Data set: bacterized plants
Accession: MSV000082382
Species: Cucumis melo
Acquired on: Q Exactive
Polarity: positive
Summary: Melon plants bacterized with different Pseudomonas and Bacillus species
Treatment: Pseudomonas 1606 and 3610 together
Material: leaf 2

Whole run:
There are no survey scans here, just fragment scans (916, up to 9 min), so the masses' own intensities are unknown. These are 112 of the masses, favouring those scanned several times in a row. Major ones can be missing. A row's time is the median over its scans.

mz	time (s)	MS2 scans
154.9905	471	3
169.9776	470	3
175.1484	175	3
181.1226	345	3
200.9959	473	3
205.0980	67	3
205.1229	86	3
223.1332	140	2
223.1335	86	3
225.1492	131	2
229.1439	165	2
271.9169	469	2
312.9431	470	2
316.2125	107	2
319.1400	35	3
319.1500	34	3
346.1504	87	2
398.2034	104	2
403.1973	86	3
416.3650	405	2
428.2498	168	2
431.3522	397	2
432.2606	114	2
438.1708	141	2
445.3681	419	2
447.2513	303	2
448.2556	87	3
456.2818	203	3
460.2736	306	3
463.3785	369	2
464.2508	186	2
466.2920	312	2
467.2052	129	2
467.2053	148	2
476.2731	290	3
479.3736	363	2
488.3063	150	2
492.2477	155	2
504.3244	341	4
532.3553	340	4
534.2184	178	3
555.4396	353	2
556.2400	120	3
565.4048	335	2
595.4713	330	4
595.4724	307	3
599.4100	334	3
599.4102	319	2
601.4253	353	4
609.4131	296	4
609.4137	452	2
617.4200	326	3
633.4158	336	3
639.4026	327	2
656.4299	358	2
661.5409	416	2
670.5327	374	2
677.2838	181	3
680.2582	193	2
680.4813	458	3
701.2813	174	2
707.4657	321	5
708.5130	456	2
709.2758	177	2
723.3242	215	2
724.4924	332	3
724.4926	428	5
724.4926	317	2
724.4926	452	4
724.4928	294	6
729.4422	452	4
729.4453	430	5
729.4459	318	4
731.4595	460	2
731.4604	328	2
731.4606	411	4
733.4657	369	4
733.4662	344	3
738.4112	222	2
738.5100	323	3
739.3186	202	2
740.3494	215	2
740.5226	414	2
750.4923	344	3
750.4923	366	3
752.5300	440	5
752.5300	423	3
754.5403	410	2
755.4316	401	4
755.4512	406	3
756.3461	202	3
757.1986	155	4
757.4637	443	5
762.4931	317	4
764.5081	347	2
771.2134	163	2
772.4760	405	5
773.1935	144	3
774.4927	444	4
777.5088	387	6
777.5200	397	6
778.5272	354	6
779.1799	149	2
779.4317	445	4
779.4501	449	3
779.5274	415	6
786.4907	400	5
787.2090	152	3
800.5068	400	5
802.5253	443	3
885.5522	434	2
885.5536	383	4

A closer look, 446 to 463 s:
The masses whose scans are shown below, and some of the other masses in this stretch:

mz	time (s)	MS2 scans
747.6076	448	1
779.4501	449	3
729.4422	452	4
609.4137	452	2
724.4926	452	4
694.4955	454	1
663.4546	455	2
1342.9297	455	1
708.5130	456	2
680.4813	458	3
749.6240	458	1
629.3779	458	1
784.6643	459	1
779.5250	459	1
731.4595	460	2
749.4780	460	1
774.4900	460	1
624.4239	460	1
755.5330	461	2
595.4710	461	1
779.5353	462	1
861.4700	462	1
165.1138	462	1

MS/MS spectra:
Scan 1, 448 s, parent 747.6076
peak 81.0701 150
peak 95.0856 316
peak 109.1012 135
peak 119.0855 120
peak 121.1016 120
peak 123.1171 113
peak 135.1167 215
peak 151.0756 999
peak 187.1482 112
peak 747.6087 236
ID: Ranked ion formulas (unconfirmed): C53H79O2+ 0.66. The first would be C53H78O2 as [M+H]+. Assuming C53H79O2+: assigned ions: 187.1482 C14H19+, 151.0756 C9H11O2+, 135.1167 C10H15+, 123.1171 C9H15+, 121.1016 C9H13+, 119.0855 C9H11+, 109.1012 C8H13+, 95.0856 C7H11+, 81.0701 C6H9+. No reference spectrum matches.

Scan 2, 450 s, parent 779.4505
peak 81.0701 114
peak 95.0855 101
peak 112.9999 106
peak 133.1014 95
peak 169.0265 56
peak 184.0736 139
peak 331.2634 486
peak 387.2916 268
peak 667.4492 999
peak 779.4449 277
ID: Small ions: 133.1014 C10H13+, 95.0855 C7H11+, 81.0701 C6H9+. No confident formula. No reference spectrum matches.

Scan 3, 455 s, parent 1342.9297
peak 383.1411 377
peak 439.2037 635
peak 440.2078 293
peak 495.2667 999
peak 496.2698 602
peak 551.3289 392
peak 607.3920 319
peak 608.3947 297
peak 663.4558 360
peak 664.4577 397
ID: Tentative composition C84H130NO8P2+. Another ion of the same compound would help confirm this.

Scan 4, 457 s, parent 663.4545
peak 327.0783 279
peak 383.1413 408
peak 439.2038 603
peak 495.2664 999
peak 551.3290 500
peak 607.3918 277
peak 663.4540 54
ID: Likely Tris(2,4-di-tert-butylphenyl)phosphate, CC(C)(C)c1ccc(OP(=O)(Oc2ccc(C(C)(C)C)cc2C(C)(C)C)Oc2ccc(C(C)(C)C)cc2C(C)(C)C)c(C(C)(C)C)c1 (C42H63O4P, [M+H]+). Estimated probability 0.77. Class: Organic phosphoric acids and derivatives.
Possible structures for C42H63O4P [M+H]+ (probability):
  Tris(2,4-di-tert-butylphenyl)phosphate, CC(C)(C)c1ccc(OP(=O)(Oc2ccc(C(C)(C)C)cc2C(C)(C)C)Oc2ccc(C(C)(C)C)cc2C(C)(C)C)c(C(C)(C)C)c1 77%
  tris(3,5-ditert-butylphenyl) phosphate, CC(C)(C)c1cc(OP(=O)(Oc2cc(C(C)(C)C)cc(C(C)(C)C)c2)Oc2cc(C(C)(C)C)cc(C(C)(C)C)c2)cc(C(C)(C)C)c1 4%
  something else 19%
Assigned peaks:
  327.0783 = C18H16O4P+
  383.1413 = C22H24O4P+
  439.2038 = C26H32O4P+
  495.2664 = C30H40O4P+
  551.3290 = C34H48O4P+
  607.3918 = C38H56O4P+ (loss of C4H8)
  663.4540 = precursor

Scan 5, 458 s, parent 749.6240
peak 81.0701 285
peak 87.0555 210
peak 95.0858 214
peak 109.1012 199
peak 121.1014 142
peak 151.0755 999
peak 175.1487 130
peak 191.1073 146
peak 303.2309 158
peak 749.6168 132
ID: Tentative composition C53H81O2+. Estimated probability 0.76. Class: Prenol lipids.
Possible structures for C53H80O2 [M+H]+ (probability):
  Plastoquinone, CC(C)=CCCC(C)=CCCC(C)=CCCC(C)=CCCC(C)=CCCC(C)=CCCC(C)=CCCC(C)=CCCC(C)=CCC1=CC(=O)C(C)=C(C)C1=O 23%
  CC(C)=CCCC(C)=CCCC(C)=CCCC(C)=CCCC(C)=CCCC=C(C)CCC(C)=CCCC(C)=CCCC(C)=CCC1=CC(=O)C(C)=C(C)C1=O 4%
  something else 73%
Assigned peaks:
  81.0701 = C6H9+
  95.0858 = C7H11+
  109.1012 = C8H13+
  121.1014 = C9H13+
  151.0755 = C9H11O2+
  175.1487 = C13H19+
  191.1073 = C12H15O2+
  749.6168 = precursor

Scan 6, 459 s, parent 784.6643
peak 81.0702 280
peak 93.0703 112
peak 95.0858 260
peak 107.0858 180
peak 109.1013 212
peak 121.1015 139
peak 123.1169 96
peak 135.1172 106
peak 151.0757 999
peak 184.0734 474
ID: Small ions: 135.1172 C10H15+, 123.1169 C9H15+, 121.1015 C9H13+, 109.1013 C8H13+, 107.0858 C8H11+, 95.0858 C7H11+, 93.0703 C7H9+, 81.0702 C6H9+. No confident formula. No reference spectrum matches.

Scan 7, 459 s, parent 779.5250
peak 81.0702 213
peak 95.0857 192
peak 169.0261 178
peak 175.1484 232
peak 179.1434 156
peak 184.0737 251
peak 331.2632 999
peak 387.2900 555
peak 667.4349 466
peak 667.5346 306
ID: Small ions: 95.0857 C7H11+, 81.0702 C6H9+. No confident formula. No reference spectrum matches.

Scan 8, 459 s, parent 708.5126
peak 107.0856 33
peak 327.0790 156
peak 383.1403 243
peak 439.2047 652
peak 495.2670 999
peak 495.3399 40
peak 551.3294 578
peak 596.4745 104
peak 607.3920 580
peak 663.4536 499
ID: Precursor loses C2H7N to 663.4536. Ranked ion formulas (unconfirmed): C44H71NO4P+ 0.18. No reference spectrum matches.

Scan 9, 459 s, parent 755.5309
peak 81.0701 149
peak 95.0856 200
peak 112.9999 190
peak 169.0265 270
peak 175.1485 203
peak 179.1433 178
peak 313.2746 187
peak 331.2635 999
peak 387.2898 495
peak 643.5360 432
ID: Small ions: 95.0856 C7H11+, 81.0701 C6H9+. No confident formula. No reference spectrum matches.

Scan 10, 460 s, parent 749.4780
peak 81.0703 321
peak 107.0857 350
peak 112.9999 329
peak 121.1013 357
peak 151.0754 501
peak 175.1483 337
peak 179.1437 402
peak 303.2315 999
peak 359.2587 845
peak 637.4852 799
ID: Small ions: 121.1013 C9H13+, 107.0857 C8H11+, 81.0703 C6H9+. Ranked ion formulas (unconfirmed): C42H70O9P+ 0.11. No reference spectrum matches.

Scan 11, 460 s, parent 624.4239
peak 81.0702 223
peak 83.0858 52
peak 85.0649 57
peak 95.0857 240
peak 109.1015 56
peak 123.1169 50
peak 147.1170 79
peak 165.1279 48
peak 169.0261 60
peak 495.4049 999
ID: Tentative composition C31H63NO9P+. Estimated probability 0.54.
Assigned peaks:
  81.0702 = C6H9+
  83.0858 = C6H11+
  85.0649 = C5H9O+
  95.0857 = C7H11+
  109.1015 = C8H13+
  123.1169 = C9H15+
  147.1170 = C11H15+
  165.1279 = C11H17O+
  169.0261 = C4H10O5P+
  495.4049 = C30H55O5+

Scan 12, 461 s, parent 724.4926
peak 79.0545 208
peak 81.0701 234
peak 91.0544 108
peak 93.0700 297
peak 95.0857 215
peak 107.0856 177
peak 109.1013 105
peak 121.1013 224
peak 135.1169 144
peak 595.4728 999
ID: Tentative composition C40H71NO8P+. Estimated probability 0.86.
Assigned peaks:
  79.0545 = C6H7+
  81.0701 = C6H9+
  91.0544 = C7H7+
  93.0700 = C7H9+
  95.0857 = C7H11+
  107.0856 = C8H11+
  109.1013 = C8H13+
  121.1013 = C9H13+
  135.1169 = C10H15+

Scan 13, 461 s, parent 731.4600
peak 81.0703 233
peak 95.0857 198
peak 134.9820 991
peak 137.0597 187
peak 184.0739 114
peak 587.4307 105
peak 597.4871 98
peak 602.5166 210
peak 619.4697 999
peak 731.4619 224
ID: C40H69NaO8P+; most likely C40H69O8P as [M+Na]+. No structure assigned. Estimated probability 0.89. Class: Glycerophospholipids.
Assigned peaks:
  81.0703 = C6H9+
  95.0857 = C7H11+
  134.9820 = CH5NaO4P+
  137.0597 = C8H9O2+
  731.4619 = precursor

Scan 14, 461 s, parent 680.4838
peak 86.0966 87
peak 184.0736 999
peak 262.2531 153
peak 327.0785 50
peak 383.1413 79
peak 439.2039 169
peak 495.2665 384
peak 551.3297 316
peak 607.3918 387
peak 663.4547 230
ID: Elutes with scan 4, and together they fit one molecule, C42H63O4P, as [M+H]+ there and [M+NH4]+ here. The ion is then C42H67NO4P+.
Assigned peaks:
  184.0736 = C5H15NO4P+
  262.2531 = C18H32N+
  327.0785 = C18H16O4P+
  383.1413 = C22H24O4P+
  439.2039 = C26H32O4P+
  495.2665 = C30H40O4P+
  551.3297 = C34H48O4P+
  607.3918 = C38H56O4P+ (loss of C4H11N)
  663.4547 = C42H64O4P+ (loss of NH3)

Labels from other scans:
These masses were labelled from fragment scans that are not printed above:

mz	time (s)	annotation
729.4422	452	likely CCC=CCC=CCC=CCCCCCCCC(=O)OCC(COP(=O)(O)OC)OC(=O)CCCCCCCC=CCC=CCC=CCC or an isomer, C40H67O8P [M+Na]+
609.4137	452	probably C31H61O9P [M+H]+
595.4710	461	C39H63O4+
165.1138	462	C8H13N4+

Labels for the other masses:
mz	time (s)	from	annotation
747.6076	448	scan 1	unknown
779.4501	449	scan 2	unknown
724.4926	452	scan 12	tentatively C40H71NO8P+
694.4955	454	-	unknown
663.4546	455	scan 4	likely Tris(2,4-di-tert-butylphenyl)phosphate, C42H63O4P [M+H]+, usually a lab contaminant
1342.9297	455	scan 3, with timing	probably [2M+NH4]+ of the molecule that gives 663.4546 (likely Tris(2,4-di-tert-butylphenyl)phosphate), usually a lab contaminant
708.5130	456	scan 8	unknown
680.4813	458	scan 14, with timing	probably [M+NH4]+ of the molecule that gives 663.4546 (likely Tris(2,4-di-tert-butylphenyl)phosphate), usually a lab contaminant
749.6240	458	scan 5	tentatively C53H81O2+
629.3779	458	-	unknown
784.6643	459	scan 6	unknown
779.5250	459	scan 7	unknown
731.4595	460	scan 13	probably C40H69O8P [M+Na]+
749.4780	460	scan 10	unknown
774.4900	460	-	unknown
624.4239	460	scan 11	tentatively C31H63NO9P+
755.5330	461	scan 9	unknown
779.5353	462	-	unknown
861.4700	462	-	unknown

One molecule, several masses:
- At 455 s, 3 masses probably come from one molecule, likely Tris(2,4-di-tert-butylphenyl)phosphate (C42H63O4P), usually a lab contaminant: 663.4546 [M+H]+, 680.4813 [M+NH4]+ and 1342.9297 [2M+NH4]+.